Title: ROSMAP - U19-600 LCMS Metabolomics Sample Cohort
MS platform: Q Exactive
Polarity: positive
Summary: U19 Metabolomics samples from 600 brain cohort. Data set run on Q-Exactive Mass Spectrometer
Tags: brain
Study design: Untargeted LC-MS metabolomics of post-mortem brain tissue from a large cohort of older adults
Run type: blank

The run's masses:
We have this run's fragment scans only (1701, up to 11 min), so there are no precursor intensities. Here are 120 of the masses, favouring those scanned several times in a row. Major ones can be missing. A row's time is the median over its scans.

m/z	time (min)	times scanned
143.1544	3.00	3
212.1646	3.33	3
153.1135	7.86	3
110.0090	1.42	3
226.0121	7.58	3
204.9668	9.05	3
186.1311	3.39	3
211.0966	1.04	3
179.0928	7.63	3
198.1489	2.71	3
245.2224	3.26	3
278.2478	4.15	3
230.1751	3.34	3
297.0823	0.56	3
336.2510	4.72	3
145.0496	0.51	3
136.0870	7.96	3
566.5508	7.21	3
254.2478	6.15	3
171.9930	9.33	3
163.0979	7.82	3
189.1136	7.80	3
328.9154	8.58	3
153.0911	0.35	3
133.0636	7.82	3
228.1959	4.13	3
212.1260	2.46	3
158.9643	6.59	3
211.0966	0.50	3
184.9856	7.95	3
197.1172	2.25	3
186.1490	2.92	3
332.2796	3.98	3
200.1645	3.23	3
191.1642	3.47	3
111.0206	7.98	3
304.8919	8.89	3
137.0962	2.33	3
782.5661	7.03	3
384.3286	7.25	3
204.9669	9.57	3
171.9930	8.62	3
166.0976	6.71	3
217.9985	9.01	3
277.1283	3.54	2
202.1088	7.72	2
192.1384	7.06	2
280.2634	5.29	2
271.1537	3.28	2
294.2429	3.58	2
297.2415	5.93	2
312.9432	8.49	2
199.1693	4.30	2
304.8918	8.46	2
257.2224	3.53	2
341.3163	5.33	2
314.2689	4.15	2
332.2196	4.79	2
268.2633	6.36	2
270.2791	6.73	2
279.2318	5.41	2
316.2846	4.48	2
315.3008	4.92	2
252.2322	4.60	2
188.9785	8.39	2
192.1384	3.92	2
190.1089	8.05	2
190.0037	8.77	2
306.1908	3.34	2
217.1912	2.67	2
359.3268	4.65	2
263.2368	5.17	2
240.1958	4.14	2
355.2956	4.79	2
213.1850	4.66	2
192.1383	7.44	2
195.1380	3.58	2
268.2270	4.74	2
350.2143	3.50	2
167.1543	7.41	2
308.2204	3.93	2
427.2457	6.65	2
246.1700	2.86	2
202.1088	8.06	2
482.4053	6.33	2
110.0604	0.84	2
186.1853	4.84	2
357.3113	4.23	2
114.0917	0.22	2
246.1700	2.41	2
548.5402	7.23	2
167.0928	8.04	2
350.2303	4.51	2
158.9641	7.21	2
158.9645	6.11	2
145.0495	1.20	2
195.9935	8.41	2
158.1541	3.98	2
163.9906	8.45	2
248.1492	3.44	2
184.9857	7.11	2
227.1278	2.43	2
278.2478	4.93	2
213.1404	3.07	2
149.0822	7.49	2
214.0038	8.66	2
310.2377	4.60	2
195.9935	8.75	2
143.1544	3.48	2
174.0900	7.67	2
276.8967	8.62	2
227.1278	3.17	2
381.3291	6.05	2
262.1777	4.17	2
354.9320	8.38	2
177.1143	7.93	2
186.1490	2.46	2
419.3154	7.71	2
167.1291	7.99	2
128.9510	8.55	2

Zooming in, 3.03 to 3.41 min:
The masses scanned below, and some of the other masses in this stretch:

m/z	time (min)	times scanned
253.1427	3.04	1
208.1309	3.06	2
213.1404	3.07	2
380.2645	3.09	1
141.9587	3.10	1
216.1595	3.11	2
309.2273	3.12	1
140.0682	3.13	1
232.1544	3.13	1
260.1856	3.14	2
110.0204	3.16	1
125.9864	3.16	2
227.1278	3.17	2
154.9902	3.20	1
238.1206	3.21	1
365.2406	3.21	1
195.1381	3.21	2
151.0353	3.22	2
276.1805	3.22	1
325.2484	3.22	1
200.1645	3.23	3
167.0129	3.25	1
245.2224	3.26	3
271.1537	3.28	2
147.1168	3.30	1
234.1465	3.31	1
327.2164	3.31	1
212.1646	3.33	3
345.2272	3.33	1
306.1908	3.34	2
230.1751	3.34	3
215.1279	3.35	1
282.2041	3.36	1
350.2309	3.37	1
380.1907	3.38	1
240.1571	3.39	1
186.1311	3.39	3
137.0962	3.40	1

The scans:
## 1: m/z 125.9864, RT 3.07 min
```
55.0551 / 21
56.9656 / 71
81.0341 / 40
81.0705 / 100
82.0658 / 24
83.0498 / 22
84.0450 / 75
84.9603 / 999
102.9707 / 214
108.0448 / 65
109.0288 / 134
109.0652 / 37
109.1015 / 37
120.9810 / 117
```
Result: Reads as calcium adduct ion (CaC3H4NO2+). Estimated probability 0.65.

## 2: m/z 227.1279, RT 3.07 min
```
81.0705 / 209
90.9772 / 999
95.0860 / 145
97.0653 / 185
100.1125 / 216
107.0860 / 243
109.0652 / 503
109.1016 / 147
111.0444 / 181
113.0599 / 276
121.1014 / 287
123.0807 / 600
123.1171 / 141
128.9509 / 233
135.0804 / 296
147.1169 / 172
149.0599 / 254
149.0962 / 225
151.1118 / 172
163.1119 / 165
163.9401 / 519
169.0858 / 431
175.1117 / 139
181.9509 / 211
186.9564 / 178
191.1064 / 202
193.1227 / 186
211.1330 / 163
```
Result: Composition C12H19O4+; not identified further. Estimated probability 0.99.
Peak formulas, by exact mass:
- m/z 191.1064 C12H15O2+ (2 H2O lost)
- m/z 169.0858 C9H13O3+ (C3H6O lost)
- m/z 163.1119 C11H15O+ (CH2O2 + H2O lost)
- m/z 151.1118 C10H15O+ (C2H4O3 lost)
- m/z 149.0962 C10H13O+ (C2H6O3 lost)
- m/z 149.0599 C9H9O2+
- m/z 147.1169 C11H15+ (CH4O4 lost)
- m/z 135.0804 C9H11O+ (C3H8O3 lost)
- m/z 123.1171 C9H15+
- m/z 123.0807 C8H11O+
- m/z 121.1014 C9H13+
- m/z 113.0599 C6H9O2+
- m/z 111.0444 C6H7O2+
- m/z 109.1016 C8H13+
- m/z 109.0652 C7H9O+
- m/z 107.0860 C8H11+
- m/z 97.0653 C6H9O+
- m/z 95.0860 C7H11+
- m/z 81.0705 C6H9+

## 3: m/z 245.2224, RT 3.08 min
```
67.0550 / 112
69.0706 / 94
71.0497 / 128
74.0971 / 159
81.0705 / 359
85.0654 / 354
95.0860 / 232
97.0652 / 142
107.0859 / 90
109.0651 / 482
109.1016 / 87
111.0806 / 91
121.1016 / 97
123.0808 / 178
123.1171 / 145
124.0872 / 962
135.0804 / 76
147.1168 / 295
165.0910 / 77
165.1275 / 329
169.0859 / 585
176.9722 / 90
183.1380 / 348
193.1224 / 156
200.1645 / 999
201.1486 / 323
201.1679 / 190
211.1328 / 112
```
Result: Losses from the precursor: C2H7N to 200.1645. Fragments with one fitting formula: 123.1171 C9H15+, 85.0654 C5H9O+, 74.0971 C4H12N+, 71.0497 C4H7O+. No formula scored well. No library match.

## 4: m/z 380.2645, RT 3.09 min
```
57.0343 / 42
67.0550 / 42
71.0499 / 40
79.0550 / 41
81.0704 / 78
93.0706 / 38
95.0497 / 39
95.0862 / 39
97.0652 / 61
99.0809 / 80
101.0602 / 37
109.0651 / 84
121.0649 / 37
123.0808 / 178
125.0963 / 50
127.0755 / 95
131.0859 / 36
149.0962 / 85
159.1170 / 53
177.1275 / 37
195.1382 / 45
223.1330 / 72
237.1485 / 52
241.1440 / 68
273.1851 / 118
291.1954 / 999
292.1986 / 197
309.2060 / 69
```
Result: C18H38NO7+; most likely C18H34O7 as [M+NH4]+. No structure assigned. Estimated probability 0.92.
Peak formulas, by exact mass:
- m/z 309.2060 C18H29O4+
- m/z 291.1954 C18H27O3+
- m/z 195.1382 C12H19O2+
- m/z 159.1170 C12H15+
- m/z 149.0962 C10H13O+
- m/z 127.0755 C7H11O2+
- m/z 125.0963 C8H13O+
- m/z 123.0808 C8H11O+
- m/z 109.0651 C7H9O+
- m/z 99.0809 C6H11O+
- m/z 97.0652 C6H9O+
- m/z 81.0704 C6H9+
- m/z 79.0550 C6H7+
- m/z 71.0499 C4H7O+
- m/z 67.0550 C5H7+
- m/z 57.0343 C3H5O+

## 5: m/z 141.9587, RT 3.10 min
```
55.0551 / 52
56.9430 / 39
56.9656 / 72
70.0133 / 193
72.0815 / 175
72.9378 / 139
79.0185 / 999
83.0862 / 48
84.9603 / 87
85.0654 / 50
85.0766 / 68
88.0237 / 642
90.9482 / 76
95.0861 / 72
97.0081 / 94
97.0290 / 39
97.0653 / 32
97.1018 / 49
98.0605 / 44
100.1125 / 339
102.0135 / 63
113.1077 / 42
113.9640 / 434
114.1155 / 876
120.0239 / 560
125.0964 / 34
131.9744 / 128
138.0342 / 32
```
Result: Reads as iron adduct ion (FeC3H4NO2+). This scan alone may not settle the call. Estimated probability 0.95.

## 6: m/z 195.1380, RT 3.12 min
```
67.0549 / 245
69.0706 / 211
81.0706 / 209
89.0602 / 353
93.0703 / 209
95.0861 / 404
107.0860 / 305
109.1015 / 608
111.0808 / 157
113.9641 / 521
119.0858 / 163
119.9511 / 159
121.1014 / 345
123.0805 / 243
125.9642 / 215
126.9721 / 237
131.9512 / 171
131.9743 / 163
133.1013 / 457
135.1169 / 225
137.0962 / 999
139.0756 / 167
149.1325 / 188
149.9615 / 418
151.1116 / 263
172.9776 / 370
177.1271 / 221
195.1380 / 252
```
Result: C12H19O2+; most likely C12H18O2 as [M+H]+. No structure assigned. Estimated probability 0.80.
Peak formulas, by exact mass:
- m/z 195.1380 C12H19O2+ (precursor)
- m/z 177.1271 C12H17O+ (H2O lost)
- m/z 151.1116 C10H15O+ (C2H4O lost)
- m/z 149.1325 C11H17+ (CH2O2 lost)
- m/z 139.0756 C8H11O2+ (C4H8 lost)
- m/z 137.0962 C9H13O+ (C3H6O lost)
- m/z 135.1169 C10H15+ (C2H4O2 lost)
- m/z 133.1013 C10H13+ (C2H6O2 lost)
- m/z 123.0805 C8H11O+ (C4H8O lost)
- m/z 121.1014 C9H13+ (C3H6O2 lost)
- m/z 119.0858 C9H11+ (C3H8O2 lost)
- m/z 111.0808 C7H11O+ (C5H8O lost)
- m/z 109.1015 C8H13+ (C4H6O2 lost)
- m/z 107.0860 C8H11+ (C4H8O2 lost)
- m/z 95.0861 C7H11+
- m/z 93.0703 C7H9+
- m/z 81.0706 C6H9+
- m/z 69.0706 C5H9+
- m/z 67.0549 C5H7+

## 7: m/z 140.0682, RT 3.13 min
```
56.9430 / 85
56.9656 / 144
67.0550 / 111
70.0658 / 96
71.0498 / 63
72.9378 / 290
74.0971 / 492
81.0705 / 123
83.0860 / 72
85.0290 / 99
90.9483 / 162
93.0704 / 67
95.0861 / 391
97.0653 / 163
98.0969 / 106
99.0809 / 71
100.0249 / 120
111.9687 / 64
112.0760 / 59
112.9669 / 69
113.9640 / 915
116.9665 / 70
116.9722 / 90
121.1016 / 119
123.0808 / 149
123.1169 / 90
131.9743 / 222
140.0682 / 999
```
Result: Fragments with one fitting formula: 71.0498 C4H7O+. No formula scored well. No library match.

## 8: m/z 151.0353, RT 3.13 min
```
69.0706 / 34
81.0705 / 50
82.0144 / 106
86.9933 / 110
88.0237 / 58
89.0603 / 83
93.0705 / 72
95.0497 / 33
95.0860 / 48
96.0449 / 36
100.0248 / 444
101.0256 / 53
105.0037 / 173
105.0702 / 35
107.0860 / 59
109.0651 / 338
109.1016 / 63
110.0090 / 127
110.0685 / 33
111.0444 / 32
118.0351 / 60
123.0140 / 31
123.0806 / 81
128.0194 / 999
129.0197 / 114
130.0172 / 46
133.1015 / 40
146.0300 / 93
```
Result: Reads as magnesium adduct ion (MgC5H7N2O2+). Estimated probability 0.79.

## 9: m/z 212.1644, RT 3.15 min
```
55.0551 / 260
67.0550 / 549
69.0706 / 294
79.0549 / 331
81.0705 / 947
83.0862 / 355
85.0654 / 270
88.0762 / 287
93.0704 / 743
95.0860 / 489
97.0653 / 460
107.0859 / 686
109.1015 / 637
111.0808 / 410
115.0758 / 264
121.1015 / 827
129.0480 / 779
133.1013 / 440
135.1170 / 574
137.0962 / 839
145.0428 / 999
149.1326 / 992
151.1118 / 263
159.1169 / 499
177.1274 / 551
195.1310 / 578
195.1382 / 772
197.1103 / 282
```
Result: Composition C12H22NO2+; not identified further. Estimated probability 1.00.
Peak formulas, by exact mass:
- m/z 195.1382 C12H19O2+ (NH3 lost)
- m/z 177.1274 C12H17O+ (H2O + NH3 lost)
- m/z 159.1169 C12H15+ (2 H2O + NH3 lost)
- m/z 151.1118 C10H15O+ (C2H7NO lost)
- m/z 149.1326 C11H17+ (CH5NO2 lost)
- m/z 137.0962 C9H13O+ (C3H9NO lost)
- m/z 135.1170 C10H15+ (C2H7NO2 lost)
- m/z 133.1013 C10H13+
- m/z 121.1015 C9H13+ (C3H9NO2 lost)
- m/z 115.0758 C6H11O2+ (C6H11N lost)
- m/z 111.0808 C7H11O+
- m/z 109.1015 C8H13+
- m/z 107.0859 C8H11+
- m/z 97.0653 C6H9O+
- m/z 95.0860 C7H11+
- m/z 93.0704 C7H9+
- m/z 85.0654 C5H9O+
- m/z 83.0862 C6H11+
- m/z 81.0705 C6H9+
- m/z 79.0549 C6H7+
- m/z 69.0706 C5H9+
- m/z 67.0550 C5H7+
- m/z 55.0551 C4H7+

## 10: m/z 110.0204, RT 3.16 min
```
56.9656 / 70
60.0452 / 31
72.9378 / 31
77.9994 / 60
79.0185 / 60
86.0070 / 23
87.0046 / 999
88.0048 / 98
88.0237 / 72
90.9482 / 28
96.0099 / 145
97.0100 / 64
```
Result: Reads as inorganic or metal-containing ion. This scan alone may not settle the call. Estimated probability 0.89.

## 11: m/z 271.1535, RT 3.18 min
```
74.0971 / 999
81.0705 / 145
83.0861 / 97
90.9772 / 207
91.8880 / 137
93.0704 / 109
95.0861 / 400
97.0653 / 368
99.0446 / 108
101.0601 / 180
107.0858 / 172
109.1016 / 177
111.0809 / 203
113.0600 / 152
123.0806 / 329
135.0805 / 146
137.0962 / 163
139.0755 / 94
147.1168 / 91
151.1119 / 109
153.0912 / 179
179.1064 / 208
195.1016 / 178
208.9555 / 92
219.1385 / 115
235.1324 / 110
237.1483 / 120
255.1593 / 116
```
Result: Losses from the precursor: 2 H2O to 235.1324, C6H10O5 to 109.1016. Fragments with one fitting formula: 151.1119 C10H15O+, 137.0962 C9H13O+, 135.0805 C9H11O+, 123.0806 C8H11O+, 113.0600 C6H9O2+, 111.0809 C7H11O+, 109.1016 C8H13+, 107.0858 C8H11+, 101.0601 C5H9O2+, 99.0446 C5H7O2+, 97.0653 C6H9O+, 95.0861 C7H11+, 93.0704 C7H9+, 83.0861 C6H11+, 81.0705 C6H9+, 74.0971 C4H12N+. No formula scored well. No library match.

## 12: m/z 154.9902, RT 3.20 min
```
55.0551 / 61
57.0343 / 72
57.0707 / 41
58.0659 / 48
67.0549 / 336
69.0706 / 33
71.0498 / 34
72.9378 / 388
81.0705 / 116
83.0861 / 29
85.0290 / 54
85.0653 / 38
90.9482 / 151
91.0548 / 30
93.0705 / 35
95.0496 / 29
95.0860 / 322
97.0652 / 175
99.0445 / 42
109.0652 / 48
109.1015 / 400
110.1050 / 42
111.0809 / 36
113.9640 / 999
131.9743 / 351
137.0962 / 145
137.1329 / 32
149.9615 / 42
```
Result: Reads as iron adduct ion (FeC4H7N2O+). Estimated probability 0.95.

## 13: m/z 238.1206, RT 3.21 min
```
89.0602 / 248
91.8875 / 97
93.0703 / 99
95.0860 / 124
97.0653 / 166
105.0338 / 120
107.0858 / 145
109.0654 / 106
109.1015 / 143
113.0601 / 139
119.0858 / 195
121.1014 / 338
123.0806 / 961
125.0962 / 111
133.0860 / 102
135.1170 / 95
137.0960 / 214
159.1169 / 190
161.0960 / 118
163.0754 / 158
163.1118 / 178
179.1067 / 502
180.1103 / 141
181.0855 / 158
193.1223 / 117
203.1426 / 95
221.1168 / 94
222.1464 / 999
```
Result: Best ion formula, uncertain: C11H21KNO2+. This ion alone may not settle the call. Estimated probability 0.82.
Peak formulas, by exact mass:
- m/z 163.1118 C11H15O+
- m/z 137.0960 C9H13O+
- m/z 135.1170 C10H15+
- m/z 125.0962 C8H13O+
- m/z 123.0806 C8H11O+
- m/z 121.1014 C9H13+
- m/z 119.0858 C9H11+
- m/z 113.0601 C6H9O2+
- m/z 109.1015 C8H13+
- m/z 109.0654 C7H9O+
- m/z 107.0858 C8H11+
- m/z 97.0653 C6H9O+
- m/z 95.0860 C7H11+
- m/z 93.0703 C7H9+

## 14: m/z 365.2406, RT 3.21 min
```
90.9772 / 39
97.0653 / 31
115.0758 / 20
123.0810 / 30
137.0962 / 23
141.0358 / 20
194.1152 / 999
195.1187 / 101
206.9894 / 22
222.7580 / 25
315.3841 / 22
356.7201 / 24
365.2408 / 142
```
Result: Best ion formula, uncertain: C18H34N2NaO4+. Estimated probability 0.81.
Peak formulas, by exact mass:
- m/z 365.2408 C18H34N2NaO4+ (precursor)
- m/z 194.1152 C9H17NNaO2+

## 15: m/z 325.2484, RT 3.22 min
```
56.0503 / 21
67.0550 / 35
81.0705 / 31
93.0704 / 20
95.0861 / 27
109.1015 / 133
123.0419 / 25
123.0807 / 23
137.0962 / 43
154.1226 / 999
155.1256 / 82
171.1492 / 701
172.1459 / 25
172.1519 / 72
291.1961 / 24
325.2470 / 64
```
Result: C18H33N2O3+; most likely C18H32N2O3 as [M+H]+. No structure assigned. Estimated probability 0.83.
Peak formulas, by exact mass:
- m/z 325.2470 C18H33N2O3+ (precursor)
- m/z 171.1492 C9H19N2O+
- m/z 154.1226 C9H16NO+
- m/z 137.0962 C9H13O+
- m/z 109.1015 C8H13+

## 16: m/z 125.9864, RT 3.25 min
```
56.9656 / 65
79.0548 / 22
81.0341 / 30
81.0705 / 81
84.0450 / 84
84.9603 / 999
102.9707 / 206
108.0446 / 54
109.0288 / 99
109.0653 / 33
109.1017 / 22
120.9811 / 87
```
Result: Reads as calcium adduct ion (CaC3H4NO2+). Estimated probability 0.65.

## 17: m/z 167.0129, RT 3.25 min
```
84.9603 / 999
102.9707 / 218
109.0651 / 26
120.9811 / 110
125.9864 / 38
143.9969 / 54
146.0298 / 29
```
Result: Reads as inorganic or metal-containing ion. Estimated probability 0.80.

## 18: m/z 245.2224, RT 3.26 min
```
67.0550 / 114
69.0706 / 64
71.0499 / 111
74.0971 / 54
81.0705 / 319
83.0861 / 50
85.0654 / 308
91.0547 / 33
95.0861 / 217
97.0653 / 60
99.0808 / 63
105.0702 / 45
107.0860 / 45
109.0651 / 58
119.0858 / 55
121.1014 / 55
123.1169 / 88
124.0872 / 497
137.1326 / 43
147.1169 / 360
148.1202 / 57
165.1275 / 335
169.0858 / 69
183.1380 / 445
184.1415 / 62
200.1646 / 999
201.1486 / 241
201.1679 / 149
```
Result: Losses from the precursor: C2H7N to 200.1646. Fragments with one fitting formula: 123.1169 C9H15+, 99.0808 C6H11O+, 85.0654 C5H9O+, 83.0861 C6H11+, 74.0971 C4H12N+. No formula scored well. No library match.

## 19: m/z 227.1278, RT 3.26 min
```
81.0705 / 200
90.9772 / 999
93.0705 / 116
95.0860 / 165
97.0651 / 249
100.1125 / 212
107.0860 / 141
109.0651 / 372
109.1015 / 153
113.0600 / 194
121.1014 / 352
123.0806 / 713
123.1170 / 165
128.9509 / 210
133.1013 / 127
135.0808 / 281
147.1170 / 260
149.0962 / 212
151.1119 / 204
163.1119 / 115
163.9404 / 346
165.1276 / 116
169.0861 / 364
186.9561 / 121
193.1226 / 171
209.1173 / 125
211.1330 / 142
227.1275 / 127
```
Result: Composition C12H19O4+; not identified further. Estimated probability 0.99.
Peak formulas, by exact mass:
- m/z 227.1275 C12H19O4+ (precursor)
- m/z 209.1173 C12H17O3+ (H2O lost)
- m/z 169.0861 C9H13O3+ (C3H6O lost)
- m/z 165.1276 C11H17O+ (CH2O3 lost)
- m/z 163.1119 C11H15O+ (CH2O2 + H2O lost)
- m/z 151.1119 C10H15O+ (C2H4O3 lost)
- m/z 149.0962 C10H13O+ (C2H6O3 lost)
- m/z 147.1170 C11H15+ (CH4O4 lost)
- m/z 135.0808 C9H11O+ (C3H8O3 lost)
- m/z 133.1013 C10H13+ (C2H6O4 lost)
- m/z 123.1170 C9H15+
- m/z 123.0806 C8H11O+
- m/z 121.1014 C9H13+
- m/z 113.0600 C6H9O2+
- m/z 109.1015 C8H13+
- m/z 109.0651 C7H9O+
- m/z 107.0860 C8H11+
- m/z 97.0651 C6H9O+
- m/z 95.0860 C7H11+
- m/z 93.0705 C7H9+
- m/z 81.0705 C6H9+

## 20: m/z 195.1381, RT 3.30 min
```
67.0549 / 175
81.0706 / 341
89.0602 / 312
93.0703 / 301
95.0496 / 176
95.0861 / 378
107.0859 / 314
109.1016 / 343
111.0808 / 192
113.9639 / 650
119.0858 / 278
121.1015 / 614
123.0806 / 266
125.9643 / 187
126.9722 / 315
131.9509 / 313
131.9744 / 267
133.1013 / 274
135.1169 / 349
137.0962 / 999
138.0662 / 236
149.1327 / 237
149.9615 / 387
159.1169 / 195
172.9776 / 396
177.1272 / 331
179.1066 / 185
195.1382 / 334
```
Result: C12H19O2+; most likely C12H18O2 as [M+H]+. No structure assigned. Estimated probability 0.82.
Peak formulas, by exact mass:
- m/z 195.1382 C12H19O2+ (precursor)
- m/z 179.1066 C11H15O2+ (CH4 lost)
- m/z 177.1272 C12H17O+ (H2O lost)
- m/z 159.1169 C12H15+ (2 H2O lost)
- m/z 149.1327 C11H17+ (CH2O2 lost)
- m/z 137.0962 C9H13O+ (C3H6O lost)
- m/z 135.1169 C10H15+ (C2H4O2 lost)
- m/z 133.1013 C10H13+ (C2H6O2 lost)
- m/z 123.0806 C8H11O+ (C4H8O lost)
- m/z 121.1015 C9H13+ (C3H6O2 lost)
- m/z 119.0858 C9H11+ (C3H8O2 lost)
- m/z 111.0808 C7H11O+ (C5H8O lost)
- m/z 109.1016 C8H13+ (C4H6O2 lost)
- m/z 107.0859 C8H11+ (C4H8O2 lost)
- m/z 95.0861 C7H11+
- m/z 95.0496 C6H7O+
- m/z 93.0703 C7H9+
- m/z 81.0706 C6H9+
- m/z 67.0549 C5H7+

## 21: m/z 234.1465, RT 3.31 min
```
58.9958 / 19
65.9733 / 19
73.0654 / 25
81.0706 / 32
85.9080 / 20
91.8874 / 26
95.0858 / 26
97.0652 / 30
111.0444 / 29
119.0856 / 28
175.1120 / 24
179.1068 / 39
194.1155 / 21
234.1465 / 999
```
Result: Composition C12H21NNaO2+; not identified further. This ion alone may not settle the call. Estimated probability 0.98.
Peak formulas, by exact mass:
- m/z 234.1465 C12H21NNaO2+ (precursor)
- m/z 194.1155 C9H17NNaO2+ (C3H4 lost)
- m/z 179.1068 C11H15O2+
- m/z 175.1120 C12H15O+
- m/z 119.0856 C9H11+
- m/z 111.0444 C6H7O2+
- m/z 97.0652 C6H9O+
- m/z 95.0858 C7H11+
- m/z 81.0706 C6H9+
- m/z 73.0654 C4H9O+

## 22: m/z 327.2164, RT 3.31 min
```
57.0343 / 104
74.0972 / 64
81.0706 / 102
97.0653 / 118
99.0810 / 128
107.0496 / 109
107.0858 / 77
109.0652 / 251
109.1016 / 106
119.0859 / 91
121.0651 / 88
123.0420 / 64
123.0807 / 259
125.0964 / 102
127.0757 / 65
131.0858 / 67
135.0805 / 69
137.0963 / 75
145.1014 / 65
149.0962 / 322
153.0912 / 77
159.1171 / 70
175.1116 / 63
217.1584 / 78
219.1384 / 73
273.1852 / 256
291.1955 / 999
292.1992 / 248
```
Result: C18H31O5+; most likely C18H30O5 as [M+H]+. No structure assigned. Estimated probability 0.83.
Peak formulas, by exact mass:
- m/z 291.1955 C18H27O3+ (2 H2O lost)
- m/z 273.1852 C18H25O2+ (3 H2O lost)
- m/z 217.1584 C15H21O+
- m/z 175.1116 C12H15O+
- m/z 159.1171 C12H15+
- m/z 153.0912 C9H13O2+
- m/z 149.0962 C10H13O+
- m/z 145.1014 C11H13+
- m/z 137.0963 C9H13O+
- m/z 135.0805 C9H11O+
- m/z 131.0858 C10H11+
- m/z 127.0757 C7H11O2+
- m/z 125.0964 C8H13O+
- m/z 123.0807 C8H11O+
- m/z 121.0651 C8H9O+
- m/z 119.0859 C9H11+
- m/z 109.1016 C8H13+
- m/z 109.0652 C7H9O+
- m/z 107.0858 C8H11+
- m/z 107.0496 C7H7O+
- m/z 99.0810 C6H11O+
- m/z 97.0653 C6H9O+
- m/z 81.0706 C6H9+
- m/z 57.0343 C3H5O+

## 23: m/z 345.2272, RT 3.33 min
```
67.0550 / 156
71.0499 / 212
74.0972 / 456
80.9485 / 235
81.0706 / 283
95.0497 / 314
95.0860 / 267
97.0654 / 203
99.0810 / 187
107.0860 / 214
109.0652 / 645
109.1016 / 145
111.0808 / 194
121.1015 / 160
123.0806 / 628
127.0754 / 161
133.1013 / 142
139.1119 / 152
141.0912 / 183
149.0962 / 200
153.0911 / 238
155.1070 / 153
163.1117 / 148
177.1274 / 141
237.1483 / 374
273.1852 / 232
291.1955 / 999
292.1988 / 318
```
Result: [M+H]+ of C18H32O6; a weak lead is delta14-9-PhytoF, CCC(O)C=CC(O)C1CC(O)C(CCCCCCCC(=O)O)O1 or something close to it. Estimated probability 0.60.
Peak formulas, by exact mass:
- m/z 291.1955 C18H27O3+ (3 H2O lost)
- m/z 273.1852 C18H25O2+
- m/z 177.1274 C12H17O+
- m/z 163.1117 C11H15O+
- m/z 155.1070 C9H15O2+
- m/z 153.0911 C9H13O2+
- m/z 149.0962 C10H13O+
- m/z 141.0912 C8H13O2+
- m/z 139.1119 C9H15O+
- m/z 133.1013 C10H13+
- m/z 127.0754 C7H11O2+
- m/z 123.0806 C8H11O+
- m/z 121.1015 C9H13+
- m/z 111.0808 C7H11O+
- m/z 109.1016 C8H13+
- m/z 109.0652 C7H9O+
- m/z 107.0860 C8H11+
- m/z 99.0810 C6H11O+
- m/z 97.0654 C6H9O+
- m/z 95.0860 C7H11+
- m/z 95.0497 C6H7O+
- m/z 81.0706 C6H9+
- m/z 71.0499 C4H7O+
- m/z 67.0550 C5H7+
Candidates for C18H32O6 [M+H]+, with the chance of each:
- 0.10 delta14-9-PhytoF, CCC(O)C=CC(O)C1CC(O)C(CCCCCCCC(=O)O)O1
- 0.05 delta14-10-PhytoF, CCC(O)C=CC1OC(C(O)CCCCCCCC(=O)O)CC1O
- 0.04 FA 18:2+4O, CCC(O)C1CC(O)C(C=CC(O)CCCCCCCC(=O)O)O1
- 0.03 delta10-13-PhytoF, CCC1OC(C(O)C=CC(O)CCCCCCCC(=O)O)CC1O
- 0.78 other

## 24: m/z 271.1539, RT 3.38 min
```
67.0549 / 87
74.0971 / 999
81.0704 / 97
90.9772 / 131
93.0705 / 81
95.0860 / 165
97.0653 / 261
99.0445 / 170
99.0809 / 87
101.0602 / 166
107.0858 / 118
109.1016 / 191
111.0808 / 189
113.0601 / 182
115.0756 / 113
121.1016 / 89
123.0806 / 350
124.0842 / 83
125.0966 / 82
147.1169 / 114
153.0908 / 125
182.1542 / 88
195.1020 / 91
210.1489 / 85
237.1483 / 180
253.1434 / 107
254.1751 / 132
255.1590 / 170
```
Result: Composition C14H23O5+; not identified further. This scan alone may not settle the call. Estimated probability 0.97.
Peak formulas, by exact mass:
- m/z 253.1434 C14H21O4+ (H2O lost)
- m/z 195.1020 C11H15O3+ (C3H8O2 lost)
- m/z 153.0908 C9H13O2+
- m/z 147.1169 C11H15+
- m/z 125.0966 C8H13O+
- m/z 123.0806 C8H11O+
- m/z 121.1016 C9H13+
- m/z 115.0756 C6H11O2+
- m/z 113.0601 C6H9O2+
- m/z 111.0808 C7H11O+
- m/z 109.1016 C8H13+
- m/z 107.0858 C8H11+
- m/z 101.0602 C5H9O2+
- m/z 99.0809 C6H11O+
- m/z 99.0445 C5H7O2+
- m/z 97.0653 C6H9O+
- m/z 95.0860 C7H11+
- m/z 93.0705 C7H9+
- m/z 81.0704 C6H9+
- m/z 67.0549 C5H7+

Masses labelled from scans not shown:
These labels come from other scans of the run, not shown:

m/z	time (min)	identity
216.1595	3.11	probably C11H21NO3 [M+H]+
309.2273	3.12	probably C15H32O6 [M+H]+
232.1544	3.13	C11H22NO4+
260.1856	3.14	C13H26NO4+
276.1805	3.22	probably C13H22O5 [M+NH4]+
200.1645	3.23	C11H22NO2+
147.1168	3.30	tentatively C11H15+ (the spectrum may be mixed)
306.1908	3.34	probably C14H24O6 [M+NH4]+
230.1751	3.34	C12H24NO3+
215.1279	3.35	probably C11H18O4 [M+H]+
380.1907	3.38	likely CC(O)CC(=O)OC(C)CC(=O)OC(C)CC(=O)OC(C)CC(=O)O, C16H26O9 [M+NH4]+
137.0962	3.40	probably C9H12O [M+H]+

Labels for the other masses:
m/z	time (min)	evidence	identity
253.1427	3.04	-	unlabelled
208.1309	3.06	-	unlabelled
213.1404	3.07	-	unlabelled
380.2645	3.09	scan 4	probably C18H34O7 [M+NH4]+
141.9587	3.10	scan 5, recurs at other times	probably an iron adduct ion (perhaps background, or a peak's tail)
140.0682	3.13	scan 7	unlabelled
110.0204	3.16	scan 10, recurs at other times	probably an inorganic or metal-containing ion (perhaps background, or a peak's tail)
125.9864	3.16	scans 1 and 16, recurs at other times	probably a calcium adduct ion (perhaps background, or a peak's tail)
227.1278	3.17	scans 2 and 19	C12H19O4+
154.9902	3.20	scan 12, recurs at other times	probably an iron adduct ion (perhaps background, or a peak's tail)
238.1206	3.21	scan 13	tentatively C11H21KNO2+
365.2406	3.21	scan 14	tentatively C18H34N2NaO4+
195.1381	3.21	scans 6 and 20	probably C12H18O2 [M+H]+
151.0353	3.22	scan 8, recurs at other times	probably a magnesium adduct ion (perhaps background, or a peak's tail)
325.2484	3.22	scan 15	probably C18H32N2O3 [M+H]+
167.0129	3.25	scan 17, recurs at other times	probably an inorganic or metal-containing ion (perhaps background, or a peak's tail)
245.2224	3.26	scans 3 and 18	unlabelled
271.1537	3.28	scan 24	probably C14H23O5+
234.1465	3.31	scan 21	probably C12H21NNaO2+
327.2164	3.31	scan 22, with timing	probably [M+H-H2O]+ of the molecule that gives 345.2272 (tentatively delta14-9-PhytoF or an isomer)
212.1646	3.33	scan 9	C12H22NO2+
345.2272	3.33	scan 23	tentatively delta14-9-PhytoF or an isomer, C18H32O6 [M+H]+
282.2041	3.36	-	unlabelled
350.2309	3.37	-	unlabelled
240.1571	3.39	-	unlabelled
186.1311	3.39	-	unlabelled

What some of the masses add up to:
- At 3.33 min, 2 masses probably come from one molecule, tentatively delta14-9-PhytoF or an isomer (C18H32O6): 345.2272 [M+H]+ and 327.2164 [M+H-H2O]+.